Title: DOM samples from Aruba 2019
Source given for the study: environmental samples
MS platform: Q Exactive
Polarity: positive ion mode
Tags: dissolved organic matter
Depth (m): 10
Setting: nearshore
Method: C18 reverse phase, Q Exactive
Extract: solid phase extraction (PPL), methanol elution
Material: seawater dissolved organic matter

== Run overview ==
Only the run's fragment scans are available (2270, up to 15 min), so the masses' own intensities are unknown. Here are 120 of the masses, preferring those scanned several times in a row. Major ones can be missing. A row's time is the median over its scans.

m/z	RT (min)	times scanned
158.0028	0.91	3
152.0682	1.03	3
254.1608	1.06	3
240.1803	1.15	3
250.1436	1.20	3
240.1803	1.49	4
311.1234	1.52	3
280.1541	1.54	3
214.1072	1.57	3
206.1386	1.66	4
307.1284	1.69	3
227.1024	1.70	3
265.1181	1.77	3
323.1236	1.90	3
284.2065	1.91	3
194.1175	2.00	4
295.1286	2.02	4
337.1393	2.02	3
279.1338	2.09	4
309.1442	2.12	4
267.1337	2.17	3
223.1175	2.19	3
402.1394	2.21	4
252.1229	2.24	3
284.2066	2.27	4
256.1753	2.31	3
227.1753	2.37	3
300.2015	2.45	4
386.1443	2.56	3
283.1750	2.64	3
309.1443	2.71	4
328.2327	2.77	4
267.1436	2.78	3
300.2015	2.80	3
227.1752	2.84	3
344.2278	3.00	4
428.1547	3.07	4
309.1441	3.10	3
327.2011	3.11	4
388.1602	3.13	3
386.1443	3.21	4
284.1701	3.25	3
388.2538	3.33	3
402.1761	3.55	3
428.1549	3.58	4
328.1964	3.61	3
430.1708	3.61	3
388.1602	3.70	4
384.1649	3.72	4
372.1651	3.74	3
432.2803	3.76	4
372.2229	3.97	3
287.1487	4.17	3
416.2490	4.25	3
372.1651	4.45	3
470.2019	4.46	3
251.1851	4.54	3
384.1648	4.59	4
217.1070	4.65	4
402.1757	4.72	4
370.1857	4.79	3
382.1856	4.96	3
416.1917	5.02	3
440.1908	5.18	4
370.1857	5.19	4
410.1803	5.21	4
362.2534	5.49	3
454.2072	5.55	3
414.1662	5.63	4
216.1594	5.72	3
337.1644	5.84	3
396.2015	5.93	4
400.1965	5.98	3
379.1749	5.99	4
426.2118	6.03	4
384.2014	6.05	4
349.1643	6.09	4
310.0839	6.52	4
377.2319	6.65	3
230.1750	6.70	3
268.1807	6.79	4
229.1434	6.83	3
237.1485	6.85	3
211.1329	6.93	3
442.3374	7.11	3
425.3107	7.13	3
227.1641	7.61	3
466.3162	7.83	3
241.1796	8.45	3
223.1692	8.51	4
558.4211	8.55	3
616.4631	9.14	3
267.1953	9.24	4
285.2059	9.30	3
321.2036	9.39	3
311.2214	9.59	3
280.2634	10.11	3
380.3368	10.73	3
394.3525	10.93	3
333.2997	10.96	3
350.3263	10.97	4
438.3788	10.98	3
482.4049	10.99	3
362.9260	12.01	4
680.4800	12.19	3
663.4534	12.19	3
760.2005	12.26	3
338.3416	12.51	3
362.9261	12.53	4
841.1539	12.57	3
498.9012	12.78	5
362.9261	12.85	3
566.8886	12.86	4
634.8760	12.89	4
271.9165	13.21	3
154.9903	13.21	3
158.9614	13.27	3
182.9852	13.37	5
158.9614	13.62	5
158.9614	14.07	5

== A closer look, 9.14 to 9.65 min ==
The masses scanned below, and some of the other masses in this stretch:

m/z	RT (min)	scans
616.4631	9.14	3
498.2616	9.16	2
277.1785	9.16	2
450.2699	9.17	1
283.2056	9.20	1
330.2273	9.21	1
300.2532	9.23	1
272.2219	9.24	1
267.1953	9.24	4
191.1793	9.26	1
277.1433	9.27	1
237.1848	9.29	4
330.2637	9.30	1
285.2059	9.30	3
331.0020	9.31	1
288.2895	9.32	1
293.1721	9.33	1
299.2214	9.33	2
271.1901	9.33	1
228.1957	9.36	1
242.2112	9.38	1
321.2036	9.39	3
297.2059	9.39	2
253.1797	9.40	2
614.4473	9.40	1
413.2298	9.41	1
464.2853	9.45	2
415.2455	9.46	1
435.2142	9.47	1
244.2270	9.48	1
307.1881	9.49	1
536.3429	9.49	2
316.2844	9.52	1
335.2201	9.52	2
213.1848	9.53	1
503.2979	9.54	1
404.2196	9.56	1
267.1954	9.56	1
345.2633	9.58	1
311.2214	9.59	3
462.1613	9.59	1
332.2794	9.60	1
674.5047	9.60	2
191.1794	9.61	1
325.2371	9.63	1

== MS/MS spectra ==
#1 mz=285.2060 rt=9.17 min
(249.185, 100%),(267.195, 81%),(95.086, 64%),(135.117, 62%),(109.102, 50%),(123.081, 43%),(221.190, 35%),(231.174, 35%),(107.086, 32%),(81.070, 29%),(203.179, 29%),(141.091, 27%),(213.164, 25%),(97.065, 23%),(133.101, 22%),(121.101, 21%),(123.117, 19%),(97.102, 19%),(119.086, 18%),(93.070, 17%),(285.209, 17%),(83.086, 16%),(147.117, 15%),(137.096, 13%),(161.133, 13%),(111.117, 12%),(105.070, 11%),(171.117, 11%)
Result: Composition C16H29O4+; not identified further. Confidence 1.00.
Peak formulas, by exact mass: 81.070 C6H9+ | 83.086 C6H11+ | 93.070 C7H9+ (loss of C9H20O4) | 95.086 C7H11+ (loss of C9H18O4) | 97.065 C6H9O+ (loss of C10H20O3) | 97.102 C7H13+ (loss of C9H16O4) | 105.070 C8H9+ | 107.086 C8H11+ (loss of C8H18O4) | 109.102 C8H13+ (loss of C8H16O4) | 111.117 C8H15+ (loss of C8H14O4) | 119.086 C9H11+ | 121.101 C9H13+ (loss of C7H16O4) | 123.081 C8H11O+ (loss of C8H18O3) | 123.117 C9H15+ (loss of C7H14O4) | 133.101 C10H13+ | 135.117 C10H15+ (loss of C6H14O4) | 137.096 C9H13O+ (loss of C7H16O3) | 141.091 C8H13O2+ (loss of C8H16O2) | 147.117 C11H15+ | 171.117 C13H15+ | 203.179 C15H23+ | 213.164 C16H21+ | 221.190 C15H25O+ (loss of CH2O2 + H2O) | 231.174 C16H23O+ (loss of 3 H2O) | 249.185 C16H25O2+ (loss of 2 H2O) | 267.195 C16H27O3+ (loss of H2O) | 285.209 C16H29O4+ precursor

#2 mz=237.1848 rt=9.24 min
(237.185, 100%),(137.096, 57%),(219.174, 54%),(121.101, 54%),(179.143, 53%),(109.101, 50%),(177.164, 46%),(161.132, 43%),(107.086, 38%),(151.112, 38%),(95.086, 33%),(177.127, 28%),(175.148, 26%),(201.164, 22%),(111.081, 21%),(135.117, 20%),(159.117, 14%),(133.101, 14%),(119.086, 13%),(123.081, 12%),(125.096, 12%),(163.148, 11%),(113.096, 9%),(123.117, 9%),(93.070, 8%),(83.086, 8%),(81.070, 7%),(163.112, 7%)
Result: Composition C15H25O2+; not identified further. Confidence 1.00. Likely class: Prenol lipids.
Peak formulas, by exact mass: 81.070 C6H9+ (loss of C9H16O2) | 83.086 C6H11+ (loss of C9H14O2) | 93.070 C7H9+ (loss of C8H16O2) | 95.086 C7H11+ (loss of C8H14O2) | 107.086 C8H11+ (loss of C7H14O2) | 109.101 C8H13+ (loss of C7H12O2) | 111.081 C7H11O+ (loss of C8H14O) | 113.096 C7H13O+ (loss of C8H12O) | 119.086 C9H11+ (loss of C6H14O2) | 121.101 C9H13+ (loss of C6H12O2) | 123.081 C8H11O+ (loss of C7H14O) | 123.117 C9H15+ (loss of C6H10O2) | 125.096 C8H13O+ (loss of C7H12O) | 133.101 C10H13+ (loss of C5H12O2) | 135.117 C10H15+ (loss of C5H10O2) | 137.096 C9H13O+ (loss of C6H12O) | 151.112 C10H15O+ (loss of C5H10O) | 159.117 C12H15+ | 161.132 C12H17+ (loss of C3H8O2) | 163.112 C11H15O+ (loss of C4H10O) | 163.148 C12H19+ (loss of C3H6O2) | 175.148 C13H19+ (loss of C2H6O2) | 177.127 C12H17O+ (loss of C3H8O) | 177.164 C13H21+ (loss of C2H4O2) | 179.143 C12H19O+ (loss of C3H6O) | 201.164 C15H21+ (loss of 2 H2O) | 219.174 C15H23O+ (loss of H2O) | 237.185 C15H25O2+ precursor

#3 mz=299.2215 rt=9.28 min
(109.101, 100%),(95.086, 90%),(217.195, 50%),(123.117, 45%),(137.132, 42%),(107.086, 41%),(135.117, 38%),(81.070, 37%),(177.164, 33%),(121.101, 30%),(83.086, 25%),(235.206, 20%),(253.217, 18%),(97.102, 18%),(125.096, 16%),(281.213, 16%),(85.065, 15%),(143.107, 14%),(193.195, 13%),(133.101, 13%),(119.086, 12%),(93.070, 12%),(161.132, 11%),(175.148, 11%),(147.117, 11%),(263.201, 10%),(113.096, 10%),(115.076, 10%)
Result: C17H31O4+; most likely C17H30O4 as [M+H]+. No structure assigned. Confidence 0.85.
Peak formulas, by exact mass: 81.070 C6H9+ | 83.086 C6H11+ | 85.065 C5H9O+ | 93.070 C7H9+ | 95.086 C7H11+ | 97.102 C7H13+ | 107.086 C8H11+ (loss of C9H20O4) | 109.101 C8H13+ (loss of C9H18O4) | 113.096 C7H13O+ (loss of C10H18O3) | 115.076 C6H11O2+ (loss of C11H20O2) | 119.086 C9H11+ | 121.101 C9H13+ (loss of C8H18O4) | 123.117 C9H15+ (loss of C8H16O4) | 125.096 C8H13O+ (loss of C9H18O3) | 133.101 C10H13+ | 135.117 C10H15+ (loss of C7H16O4) | 137.132 C10H17+ (loss of C7H14O4) | 143.107 C8H15O2+ (loss of C9H16O2) | 147.117 C11H15+ | 161.132 C12H17+ | 177.164 C13H21+ (loss of C4H10O4) | 193.195 C14H25+ (loss of C3H6O4) | 217.195 C16H25+ | 235.206 C16H27O+ (loss of CH2O2 + H2O) | 253.217 C16H29O2+ (loss of CH2O2) | 263.201 C17H27O2+ (loss of 2 H2O)

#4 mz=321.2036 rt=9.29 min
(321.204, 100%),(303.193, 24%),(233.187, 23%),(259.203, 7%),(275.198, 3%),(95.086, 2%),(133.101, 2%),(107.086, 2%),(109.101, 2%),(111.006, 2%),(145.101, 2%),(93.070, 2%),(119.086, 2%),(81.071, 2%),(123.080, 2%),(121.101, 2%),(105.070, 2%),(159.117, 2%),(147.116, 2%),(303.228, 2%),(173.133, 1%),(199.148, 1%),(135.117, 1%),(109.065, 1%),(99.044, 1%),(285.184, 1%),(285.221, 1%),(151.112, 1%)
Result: Comes out with scan 3, and together they fit one molecule, C17H30O4, as [M+H]+ there and [M+Na]+ here. The ion is then C17H30NaO4+.
Peak formulas, by exact mass: 81.071 C6H9+ | 93.070 C7H9+ | 95.086 C7H11+ | 99.044 C5H7O2+ | 105.070 C8H9+ | 107.086 C8H11+ | 109.065 C7H9O+ | 109.101 C8H13+ | 111.006 C3H4NaO3+ | 119.086 C9H11+ | 121.101 C9H13+ | 123.080 C8H11O+ (loss of C9H19NaO3) | 133.101 C10H13+ | 135.117 C10H15+ (loss of C7H15NaO4) | 145.101 C11H13+ | 147.116 C11H15+ | 159.117 C12H15+ | 173.133 C13H17+ | 199.148 C15H19+ | 233.187 C14H26NaO+ (loss of C3H4O3) | 259.203 C16H28NaO+ (loss of CH2O3) | 275.198 C16H28NaO2+ (loss of CH2O2) | 303.193 C17H28NaO3+ (loss of H2O) | 321.204 C17H30NaO4+ precursor

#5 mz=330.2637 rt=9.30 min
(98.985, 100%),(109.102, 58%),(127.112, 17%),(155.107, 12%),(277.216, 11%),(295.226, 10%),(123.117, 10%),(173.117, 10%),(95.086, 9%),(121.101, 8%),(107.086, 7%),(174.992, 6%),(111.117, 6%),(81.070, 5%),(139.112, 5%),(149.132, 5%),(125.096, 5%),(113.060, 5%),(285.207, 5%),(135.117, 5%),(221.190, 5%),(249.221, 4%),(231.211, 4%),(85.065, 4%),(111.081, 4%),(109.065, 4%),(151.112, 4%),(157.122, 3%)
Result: C18H36NO4+; most likely C18H32O4 as [M+NH4]+. No structure assigned.

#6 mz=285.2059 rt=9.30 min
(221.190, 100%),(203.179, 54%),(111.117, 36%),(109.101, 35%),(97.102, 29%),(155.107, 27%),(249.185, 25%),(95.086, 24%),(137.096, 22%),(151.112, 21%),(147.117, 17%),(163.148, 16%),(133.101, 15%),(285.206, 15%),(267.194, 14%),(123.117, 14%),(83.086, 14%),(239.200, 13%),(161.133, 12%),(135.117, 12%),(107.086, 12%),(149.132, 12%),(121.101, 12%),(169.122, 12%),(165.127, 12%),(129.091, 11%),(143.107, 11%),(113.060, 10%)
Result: Composition C16H29O4+; not identified further. Confidence 0.99.
Peak formulas, by exact mass: 83.086 C6H11+ | 95.086 C7H11+ (loss of C9H18O4) | 97.102 C7H13+ (loss of C9H16O4) | 107.086 C8H11+ (loss of C8H18O4) | 109.101 C8H13+ (loss of C8H16O4) | 111.117 C8H15+ (loss of C8H14O4) | 113.060 C6H9O2+ (loss of C10H20O2) | 121.101 C9H13+ (loss of C7H16O4) | 123.117 C9H15+ (loss of C7H14O4) | 129.091 C7H13O2+ (loss of C9H16O2) | 133.101 C10H13+ | 135.117 C10H15+ (loss of C6H14O4) | 137.096 C9H13O+ (loss of C7H16O3) | 143.107 C8H15O2+ (loss of C8H14O2) | 147.117 C11H15+ | 149.132 C11H17+ (loss of C5H12O4) | 151.112 C10H15O+ (loss of C6H14O3) | 155.107 C9H15O2+ (loss of C7H14O2) | 163.148 C12H19+ (loss of C4H10O4) | 165.127 C11H17O+ (loss of C5H12O3) | 169.122 C10H17O2+ (loss of C6H12O2) | 203.179 C15H23+ | 221.190 C15H25O+ (loss of CH2O2 + H2O) | 239.200 C15H27O2+ (loss of CH2O2) | 249.185 C16H25O2+ (loss of 2 H2O) | 285.206 C16H29O4+ precursor

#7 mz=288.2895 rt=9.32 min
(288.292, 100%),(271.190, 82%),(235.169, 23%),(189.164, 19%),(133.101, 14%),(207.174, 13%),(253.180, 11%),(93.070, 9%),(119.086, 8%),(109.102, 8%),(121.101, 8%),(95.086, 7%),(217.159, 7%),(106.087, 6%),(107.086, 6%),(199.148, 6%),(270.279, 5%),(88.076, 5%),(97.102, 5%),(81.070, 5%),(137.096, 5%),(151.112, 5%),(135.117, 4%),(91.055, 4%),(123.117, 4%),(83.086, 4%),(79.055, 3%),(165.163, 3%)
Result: Ion formula probably C17H38NO2+. Some main peaks are unassigned, so the spectrum may be mixed.

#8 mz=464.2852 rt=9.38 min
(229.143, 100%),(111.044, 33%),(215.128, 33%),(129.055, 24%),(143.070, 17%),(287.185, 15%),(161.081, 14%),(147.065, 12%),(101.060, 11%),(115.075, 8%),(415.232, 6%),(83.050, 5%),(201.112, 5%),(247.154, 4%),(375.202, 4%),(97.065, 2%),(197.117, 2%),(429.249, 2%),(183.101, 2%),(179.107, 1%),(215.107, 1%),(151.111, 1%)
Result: C22H42NO9+; most likely C22H38O9 as [M+NH4]+. No structure assigned. Confidence 0.98.
Peak formulas, by exact mass: 83.050 C5H7O+ | 101.060 C5H9O2+ | 111.044 C6H7O2+ | 115.075 C6H11O2+ | 129.055 C6H9O3+ | 143.070 C7H11O3+ | 147.065 C6H11O4+ | 161.081 C7H13O4+ | 201.112 C10H17O4+ | 215.128 C11H19O4+ | 229.143 C12H21O4+ | 247.154 C12H23O5+ | 287.185 C15H27O5+ (loss of C7H15NO4)

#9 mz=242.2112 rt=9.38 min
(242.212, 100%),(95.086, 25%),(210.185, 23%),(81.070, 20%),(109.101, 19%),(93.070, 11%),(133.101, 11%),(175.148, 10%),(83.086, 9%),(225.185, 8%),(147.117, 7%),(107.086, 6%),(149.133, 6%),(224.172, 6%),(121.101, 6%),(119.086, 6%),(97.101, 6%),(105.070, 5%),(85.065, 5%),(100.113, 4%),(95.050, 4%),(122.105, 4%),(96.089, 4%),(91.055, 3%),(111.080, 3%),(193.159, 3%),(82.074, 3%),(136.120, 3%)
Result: Composition C14H28NO2+; not identified further. Confidence 1.00.
Peak formulas, by exact mass: 81.070 C6H9+ (loss of C8H19NO2) | 83.086 C6H11+ (loss of C8H17NO2) | 85.065 C5H9O+ (loss of C9H19NO) | 91.055 C7H7+ | 93.070 C7H9+ | 95.050 C6H7O+ | 95.086 C7H11+ (loss of C7H17NO2) | 97.101 C7H13+ (loss of C7H15NO2) | 100.113 C6H14N+ (loss of C8H14O2) | 105.070 C8H9+ | 107.086 C8H11+ | 109.101 C8H13+ (loss of C6H15NO2) | 111.080 C7H11O+ (loss of C7H17NO) | 119.086 C9H11+ | 121.101 C9H13+ | 133.101 C10H13+ | 147.117 C11H15+ | 149.133 C11H17+ | 175.148 C13H19+ | 193.159 C13H21O+ | 210.185 C13H24NO+ (loss of CH4O) | 225.185 C14H25O2+ (loss of NH3) | 242.212 C14H28NO2+ precursor

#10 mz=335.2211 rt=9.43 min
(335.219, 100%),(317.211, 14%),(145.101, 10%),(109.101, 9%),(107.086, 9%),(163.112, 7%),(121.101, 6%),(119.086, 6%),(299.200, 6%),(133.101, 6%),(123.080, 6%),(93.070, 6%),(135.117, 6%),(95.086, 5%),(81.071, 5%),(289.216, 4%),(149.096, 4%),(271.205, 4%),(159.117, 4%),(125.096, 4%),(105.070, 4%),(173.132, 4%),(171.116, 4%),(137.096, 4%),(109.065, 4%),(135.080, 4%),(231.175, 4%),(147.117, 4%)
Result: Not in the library, but it fragments like 3,8,12,16-tetramethyl-7,18-dioxatricyclo[13.3.0.06,8]octadeca-2,11,15-trien-17-one (CC1=CCCC2(C)OC2CCC(C)=CC2OC(=O)C(C)=C2CC1) offset by +18.0106 = +H2O. That gives C20H31O4+. Reads as water added: a hydrated form, or a less dehydrated ion of the same compound. The scaffold is a hypothesis.
Peak formulas, by exact mass: 81.071 C6H9+ | 93.070 C7H9+ | 95.086 C7H11+ | 105.070 C8H9+ | 107.086 C8H11+ | 109.101 C8H13+ | 119.086 C9H11+ | 121.101 C9H13+ | 123.080 C8H11O+ | 125.096 C8H13O+ | 133.101 C10H13+ | 135.080 C9H11O+ | 135.117 C10H15+ | 137.096 C9H13O+ (loss of C11H18O3) | 145.101 C11H13+ (loss of C9H18O4) | 147.117 C11H15+ (loss of C9H16O4) | 149.096 C10H13O+ (loss of C10H18O3) | 159.117 C12H15+ (loss of C8H16O4) | 163.112 C11H15O+ (loss of C9H16O3) | 171.116 C13H15+ (loss of C7H16O4) | 173.132 C13H17+ (loss of C7H14O4) | 231.175 C16H23O+ (loss of C4H8O3) | 289.216 C19H29O2+ (loss of CH2O2) | 299.200 C20H27O2+ (loss of 2 H2O) | 317.211 C20H29O3+ (loss of H2O) | 335.219 C20H31O4+ precursor

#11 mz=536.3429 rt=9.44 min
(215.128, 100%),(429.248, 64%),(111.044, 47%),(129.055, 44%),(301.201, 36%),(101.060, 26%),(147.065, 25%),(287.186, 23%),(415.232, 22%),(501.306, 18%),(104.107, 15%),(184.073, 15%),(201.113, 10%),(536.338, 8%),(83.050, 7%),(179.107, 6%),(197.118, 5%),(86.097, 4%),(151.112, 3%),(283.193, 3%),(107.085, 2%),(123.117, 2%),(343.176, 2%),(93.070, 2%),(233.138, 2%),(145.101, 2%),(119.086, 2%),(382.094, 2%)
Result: C26H50NO10+; most likely C26H46O10 as [M+NH4]+. No structure assigned. Confidence 0.96.
Peak formulas, by exact mass: 83.050 C5H7O+ | 101.060 C5H9O2+ | 111.044 C6H7O2+ | 129.055 C6H9O3+ | 147.065 C6H11O4+ | 179.107 C11H15O2+ | 197.118 C11H17O3+ | 201.113 C10H17O4+ | 215.128 C11H19O4+ | 287.186 C15H27O5+ | 301.201 C16H29O5+ | 501.306 C26H45O9+ (loss of H2O + NH3) | 536.338 C26H50NO10+ precursor

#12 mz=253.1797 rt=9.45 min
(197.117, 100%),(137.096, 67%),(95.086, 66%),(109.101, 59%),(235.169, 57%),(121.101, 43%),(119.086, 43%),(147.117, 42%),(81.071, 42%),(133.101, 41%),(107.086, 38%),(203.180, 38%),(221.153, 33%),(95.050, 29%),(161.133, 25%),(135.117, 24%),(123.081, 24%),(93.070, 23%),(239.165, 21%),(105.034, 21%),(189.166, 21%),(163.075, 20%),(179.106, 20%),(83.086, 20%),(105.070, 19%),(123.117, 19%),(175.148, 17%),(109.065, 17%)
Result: Composition C15H25O3+; not identified further. Confidence 1.00.
Peak formulas, by exact mass: 81.071 C6H9+ (loss of C9H16O3) | 83.086 C6H11+ (loss of C9H14O3) | 93.070 C7H9+ (loss of C8H16O3) | 95.050 C6H7O+ (loss of C9H18O2) | 95.086 C7H11+ (loss of C8H14O3) | 105.034 C7H5O+ | 105.070 C8H9+ (loss of C7H16O3) | 107.086 C8H11+ (loss of C7H14O3) | 109.065 C7H9O+ (loss of C8H16O2) | 109.101 C8H13+ (loss of C7H12O3) | 119.086 C9H11+ (loss of C6H14O3) | 121.101 C9H13+ (loss of C6H12O3) | 123.081 C8H11O+ (loss of C7H14O2) | 123.117 C9H15+ (loss of C6H10O3) | 133.101 C10H13+ (loss of C5H12O3) | 135.117 C10H15+ (loss of C5H10O3) | 137.096 C9H13O+ (loss of C6H12O2) | 147.117 C11H15+ (loss of C4H10O3) | 161.133 C12H17+ (loss of C3H8O3) | 175.148 C13H19+ (loss of C2H6O3) | 197.117 C11H17O3+ (loss of C4H8) | 221.153 C14H21O2+ (loss of CH4O) | 235.169 C15H23O2+ (loss of H2O) | 239.165 C14H23O3+ (loss of CH2)

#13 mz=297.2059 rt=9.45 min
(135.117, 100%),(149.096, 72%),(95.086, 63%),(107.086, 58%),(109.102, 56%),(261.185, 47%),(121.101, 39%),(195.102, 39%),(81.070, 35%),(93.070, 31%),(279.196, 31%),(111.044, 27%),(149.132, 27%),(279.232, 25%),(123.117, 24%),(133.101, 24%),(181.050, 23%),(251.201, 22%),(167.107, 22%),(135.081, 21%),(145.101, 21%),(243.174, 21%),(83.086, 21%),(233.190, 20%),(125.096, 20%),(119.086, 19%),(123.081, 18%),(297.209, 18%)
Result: Composition C17H29O4+; not identified further. Confidence 0.99.
Peak formulas, by exact mass: 81.070 C6H9+ | 83.086 C6H11+ | 93.070 C7H9+ | 95.086 C7H11+ | 107.086 C8H11+ (loss of C9H18O4) | 109.102 C8H13+ (loss of C9H16O4) | 111.044 C6H7O2+ (loss of C11H22O2) | 119.086 C9H11+ (loss of C8H18O4) | 121.101 C9H13+ (loss of C8H16O4) | 123.081 C8H11O+ (loss of C9H18O3) | 123.117 C9H15+ (loss of C8H14O4) | 125.096 C8H13O+ (loss of C9H16O3) | 133.101 C10H13+ (loss of C7H16O4) | 135.081 C9H11O+ (loss of C8H18O3) | 135.117 C10H15+ (loss of C7H14O4) | 145.101 C11H13+ | 149.096 C10H13O+ (loss of C7H16O3) | 149.132 C11H17+ (loss of C6H12O4) | 167.107 C10H15O2+ (loss of C7H14O2) | 195.102 C11H15O3+ (loss of C6H14O) | 233.190 C16H25O+ (loss of CH2O2 + H2O) | 243.174 C17H23O+ (loss of 3 H2O) | 251.201 C16H27O2+ (loss of CH2O2) | 261.185 C17H25O2+ (loss of 2 H2O) | 279.196 C17H27O3+ (loss of H2O) | 297.209 C17H29O4+ precursor

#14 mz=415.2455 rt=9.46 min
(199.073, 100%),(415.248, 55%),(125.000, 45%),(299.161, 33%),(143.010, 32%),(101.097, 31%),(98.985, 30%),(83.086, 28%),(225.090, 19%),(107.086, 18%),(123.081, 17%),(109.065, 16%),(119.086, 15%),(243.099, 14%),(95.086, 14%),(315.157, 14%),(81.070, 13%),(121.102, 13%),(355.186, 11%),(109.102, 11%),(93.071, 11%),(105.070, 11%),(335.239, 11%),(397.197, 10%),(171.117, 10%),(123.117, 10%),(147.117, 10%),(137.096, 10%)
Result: [M+H]+ of C18H39O8P; probably bis(2-butoxyethyl) 2-(3-hydroxybutoxy)ethyl phosphate, CCCCOCCOP(=O)(OCCOCCCC)OCCOCCC(C)O or a near isomer. Confidence 0.78. Likely class: Organic phosphoric acids and derivatives.
Peak formulas, by exact mass: 81.070 C6H9+ | 83.086 C6H11+ | 93.071 C7H9+ | 95.086 C7H11+ | 98.985 H4O4P+ | 101.097 C6H13O+ | 105.070 C8H9+ | 107.086 C8H11+ | 109.065 C7H9O+ | 109.102 C8H13+ | 119.086 C9H11+ | 121.102 C9H13+ | 123.081 C8H11O+ | 123.117 C9H15+ | 125.000 C2H6O4P+ | 137.096 C9H13O+ | 143.010 C2H8O5P+ | 147.117 C11H15+ | 171.117 C13H15+ | 199.073 C6H16O5P+ | 225.090 C8H18O5P+ (loss of C10H22O3) | 243.099 C8H20O6P+ (loss of C10H20O2) | 315.157 C12H28O7P+ (loss of C6H12O) | 415.248 C18H40O8P+ precursor

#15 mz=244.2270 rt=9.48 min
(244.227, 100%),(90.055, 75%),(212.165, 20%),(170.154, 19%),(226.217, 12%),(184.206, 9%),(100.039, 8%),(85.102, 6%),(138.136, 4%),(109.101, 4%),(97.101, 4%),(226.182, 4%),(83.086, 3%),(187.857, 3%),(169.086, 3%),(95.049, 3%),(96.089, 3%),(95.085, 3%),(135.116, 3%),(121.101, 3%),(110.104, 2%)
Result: C14H30NO2+; most likely C14H29NO2 as [M+H]+. No structure assigned. Confidence 0.93. Likely class: Carboxylic acids and derivatives.
Peak formulas, by exact mass: 83.086 C6H11+ (loss of C8H19NO2) | 85.102 C6H13+ (loss of C8H17NO2) | 90.055 C3H8NO2+ (loss of C11H22) | 97.101 C7H13+ (loss of C7H17NO2) | 109.101 C8H13+ | 170.154 C10H20NO+ (loss of C4H10O) | 184.206 C12H26N+ (loss of C2H4O2) | 226.217 C14H28NO+ (loss of H2O) | 244.227 C14H30NO2+ precursor

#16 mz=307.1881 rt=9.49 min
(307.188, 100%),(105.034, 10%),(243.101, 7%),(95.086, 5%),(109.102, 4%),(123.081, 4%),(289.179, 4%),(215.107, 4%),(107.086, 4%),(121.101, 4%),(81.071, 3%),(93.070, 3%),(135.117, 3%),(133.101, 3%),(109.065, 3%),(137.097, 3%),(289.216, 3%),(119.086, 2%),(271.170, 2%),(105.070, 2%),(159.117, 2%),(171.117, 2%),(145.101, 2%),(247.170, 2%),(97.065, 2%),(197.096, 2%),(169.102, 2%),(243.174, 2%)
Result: Composition C16H28NaO4+; not identified further. Another ion of the same compound would help confirm this. Confidence 0.94.
Peak formulas, by exact mass: 81.071 C6H9+ | 93.070 C7H9+ | 95.086 C7H11+ | 97.065 C6H9O+ | 105.034 C7H5O+ | 105.070 C8H9+ | 107.086 C8H11+ | 109.065 C7H9O+ (loss of C9H19NaO3) | 109.102 C8H13+ (loss of C8H15NaO4) | 119.086 C9H11+ | 121.101 C9H13+ (loss of C7H15NaO4) | 123.081 C8H11O+ (loss of C8H17NaO3) | 133.101 C10H13+ | 135.117 C10H15+ (loss of C6H13NaO4) | 137.097 C9H13O+ (loss of C7H15NaO3) | 145.101 C11H13+ | 159.117 C12H15+ | 169.102 C13H13+ | 171.117 C13H15+ | 247.170 C16H23O2+ | 307.188 C16H28NaO4+ precursor

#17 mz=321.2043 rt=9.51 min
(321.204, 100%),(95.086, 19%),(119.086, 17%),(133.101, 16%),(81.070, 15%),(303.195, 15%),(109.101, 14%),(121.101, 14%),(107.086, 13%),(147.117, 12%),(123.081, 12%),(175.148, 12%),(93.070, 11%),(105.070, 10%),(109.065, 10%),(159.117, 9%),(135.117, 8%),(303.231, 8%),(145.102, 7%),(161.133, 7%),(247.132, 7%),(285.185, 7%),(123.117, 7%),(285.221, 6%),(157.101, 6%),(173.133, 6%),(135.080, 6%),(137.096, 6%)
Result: This mass peaks at the same time as that of scan 3, and the two masses fit one molecule, C17H30O4, as [M+H]+ there and [M+Na]+ here. The ion is then C17H30NaO4+.
Peak formulas, by exact mass: 81.070 C6H9+ | 93.070 C7H9+ | 95.086 C7H11+ | 105.070 C8H9+ | 107.086 C8H11+ | 109.065 C7H9O+ | 109.101 C8H13+ | 119.086 C9H11+ | 121.101 C9H13+ | 123.081 C8H11O+ (loss of C9H19NaO3) | 123.117 C9H15+ (loss of C8H15NaO4) | 133.101 C10H13+ | 135.080 C9H11O+ | 135.117 C10H15+ (loss of C7H15NaO4) | 137.096 C9H13O+ (loss of C8H17NaO3) | 145.102 C11H13+ | 147.117 C11H15+ | 157.101 C12H13+ | 159.117 C12H15+ | 161.133 C12H17+ | 173.133 C13H17+ | 175.148 C13H19+ | 321.204 C17H30NaO4+ precursor

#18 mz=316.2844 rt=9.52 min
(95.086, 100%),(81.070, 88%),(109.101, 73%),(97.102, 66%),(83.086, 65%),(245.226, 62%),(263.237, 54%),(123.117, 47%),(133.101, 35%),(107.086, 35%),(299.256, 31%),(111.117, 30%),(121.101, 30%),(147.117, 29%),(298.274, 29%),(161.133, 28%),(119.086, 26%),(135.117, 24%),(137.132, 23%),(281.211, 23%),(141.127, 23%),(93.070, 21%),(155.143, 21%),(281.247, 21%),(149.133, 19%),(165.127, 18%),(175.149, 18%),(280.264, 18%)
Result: Composition C18H38NO3+; not identified further. Confidence 1.00.
Peak formulas, by exact mass: 81.070 C6H9+ | 83.086 C6H11+ | 93.070 C7H9+ | 95.086 C7H11+ | 97.102 C7H13+ | 107.086 C8H11+ | 109.101 C8H13+ | 111.117 C8H15+ | 119.086 C9H11+ | 121.101 C9H13+ | 123.117 C9H15+ | 133.101 C10H13+ | 135.117 C10H15+ | 137.132 C10H17+ | 141.127 C9H17O+ (loss of C9H21NO2) | 147.117 C11H15+ | 149.133 C11H17+ | 155.143 C10H19O+ (loss of C8H19NO2) | 161.133 C12H17+ | 165.127 C11H17O+ | 245.226 C18H29+ | 263.237 C18H31O+ (loss of 2 H2O + NH3) | 280.264 C18H34NO+ (loss of 2 H2O) | 281.247 C18H33O2+ (loss of H2O + NH3) | 298.274 C18H36NO2+ (loss of H2O)

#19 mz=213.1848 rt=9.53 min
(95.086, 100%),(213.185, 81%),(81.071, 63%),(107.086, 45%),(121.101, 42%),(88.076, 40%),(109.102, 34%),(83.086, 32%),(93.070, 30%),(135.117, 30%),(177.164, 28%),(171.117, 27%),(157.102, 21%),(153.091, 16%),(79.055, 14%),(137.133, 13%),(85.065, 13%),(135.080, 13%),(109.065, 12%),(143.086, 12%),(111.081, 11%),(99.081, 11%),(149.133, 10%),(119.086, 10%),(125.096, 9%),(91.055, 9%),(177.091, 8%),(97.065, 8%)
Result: C13H25O2+; most likely C13H24O2 as [M+H]+. No structure assigned. Confidence 0.89.
Peak formulas, by exact mass: 79.055 C6H7+ | 81.071 C6H9+ (loss of C7H16O2) | 83.086 C6H11+ (loss of C7H14O2) | 85.065 C5H9O+ (loss of C8H16O) | 91.055 C7H7+ | 93.070 C7H9+ | 95.086 C7H11+ (loss of C6H14O2) | 97.065 C6H9O+ (loss of C7H16O) | 99.081 C6H11O+ (loss of C7H14O) | 107.086 C8H11+ | 109.065 C7H9O+ | 109.102 C8H13+ (loss of C5H12O2) | 111.081 C7H11O+ (loss of C6H14O) | 125.096 C8H13O+ (loss of C5H12O) | 135.117 C10H15+ | 137.133 C10H17+ (loss of C3H8O2) | 149.133 C11H17+ | 177.164 C13H21+ (loss of 2 H2O) | 213.185 C13H25O2+ precursor

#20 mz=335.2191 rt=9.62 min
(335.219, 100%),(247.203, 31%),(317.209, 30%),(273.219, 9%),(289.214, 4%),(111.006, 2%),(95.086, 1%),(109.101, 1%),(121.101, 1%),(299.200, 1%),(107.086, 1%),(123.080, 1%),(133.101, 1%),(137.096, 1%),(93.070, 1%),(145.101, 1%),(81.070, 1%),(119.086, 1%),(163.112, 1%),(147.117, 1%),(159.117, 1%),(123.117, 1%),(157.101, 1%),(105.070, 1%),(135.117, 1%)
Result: C18H32NaO4+; most likely C18H32O4 as [M+Na]+. No structure assigned. Confidence 0.98.
Peak formulas, by exact mass: 111.006 C3H4NaO3+ | 247.203 C15H28NaO+ (loss of C3H4O3) | 273.219 C17H30NaO+ (loss of CH2O3) | 289.214 C17H30NaO2+ (loss of CH2O2) | 317.209 C18H30NaO3+ (loss of H2O) | 335.219 C18H32NaO4+ precursor

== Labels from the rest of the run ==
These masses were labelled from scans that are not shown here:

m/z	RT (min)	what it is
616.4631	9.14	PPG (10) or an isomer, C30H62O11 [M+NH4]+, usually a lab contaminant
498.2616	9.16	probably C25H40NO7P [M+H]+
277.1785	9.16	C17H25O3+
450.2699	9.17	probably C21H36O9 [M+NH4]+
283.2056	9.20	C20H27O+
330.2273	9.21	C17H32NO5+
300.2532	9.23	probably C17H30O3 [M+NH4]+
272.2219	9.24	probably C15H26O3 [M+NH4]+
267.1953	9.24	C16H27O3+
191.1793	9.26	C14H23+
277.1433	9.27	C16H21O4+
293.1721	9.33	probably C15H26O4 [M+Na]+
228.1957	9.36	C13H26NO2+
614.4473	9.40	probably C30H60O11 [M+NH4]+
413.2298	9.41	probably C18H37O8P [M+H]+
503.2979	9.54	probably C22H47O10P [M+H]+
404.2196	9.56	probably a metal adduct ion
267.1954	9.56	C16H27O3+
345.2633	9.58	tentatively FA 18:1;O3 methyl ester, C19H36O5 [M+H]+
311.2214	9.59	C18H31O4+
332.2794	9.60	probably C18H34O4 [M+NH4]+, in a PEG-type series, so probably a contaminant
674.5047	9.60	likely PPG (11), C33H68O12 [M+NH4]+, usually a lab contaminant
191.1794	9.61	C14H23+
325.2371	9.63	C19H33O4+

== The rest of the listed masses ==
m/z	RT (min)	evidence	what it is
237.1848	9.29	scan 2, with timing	probably [M+H-H2O]+ of the molecule that gives 272.2219 (C15H26O3)
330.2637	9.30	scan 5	probably C18H32O4 [M+NH4]+
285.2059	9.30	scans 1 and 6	C16H29O4+
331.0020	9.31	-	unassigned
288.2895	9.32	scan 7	tentatively C17H38NO2+ (the spectrum may be mixed)
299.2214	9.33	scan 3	probably C17H30O4 [M+H]+
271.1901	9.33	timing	probably [M+H]+ of the molecule that gives 293.1721 (C15H26O4)
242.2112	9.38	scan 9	C14H28NO2+
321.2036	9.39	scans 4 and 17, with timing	probably [M+Na]+ of the molecule that gives 299.2214 (C17H30O4)
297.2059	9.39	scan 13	C17H29O4+
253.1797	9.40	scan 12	C15H25O3+
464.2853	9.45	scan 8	probably C22H38O9 [M+NH4]+
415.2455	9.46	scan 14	likely bis(2-butoxyethyl) 2-(3-hydroxybutoxy)ethyl phosphate or an isomer, C18H39O8P [M+H]+, usually a lab contaminant
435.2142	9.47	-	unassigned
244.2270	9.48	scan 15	probably C14H29NO2 [M+H]+, in a PEG-type series, so probably a contaminant
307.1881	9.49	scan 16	probably C16H28NaO4+
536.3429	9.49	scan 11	probably C26H46O10 [M+NH4]+
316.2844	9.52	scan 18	C18H38NO3+
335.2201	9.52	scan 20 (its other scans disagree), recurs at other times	probably C18H32O4 [M+Na]+ (perhaps background, or a peak's tail)
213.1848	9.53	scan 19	probably C13H24O2 [M+H]+
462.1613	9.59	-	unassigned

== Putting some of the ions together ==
- At 9.24 min, 2 masses probably come from one molecule, C15H26O3: 272.2219 [M+NH4]+ and 237.1848 [M+H-H2O]+.
- At 9.33 min, 2 masses probably come from one molecule, C15H26O4: 293.1721 [M+Na]+ and 271.1901 [M+H]+.
- At 9.33 min, 2 masses probably come from one molecule, C17H30O4: 299.2214 [M+H]+ and 321.2036 [M+Na]+.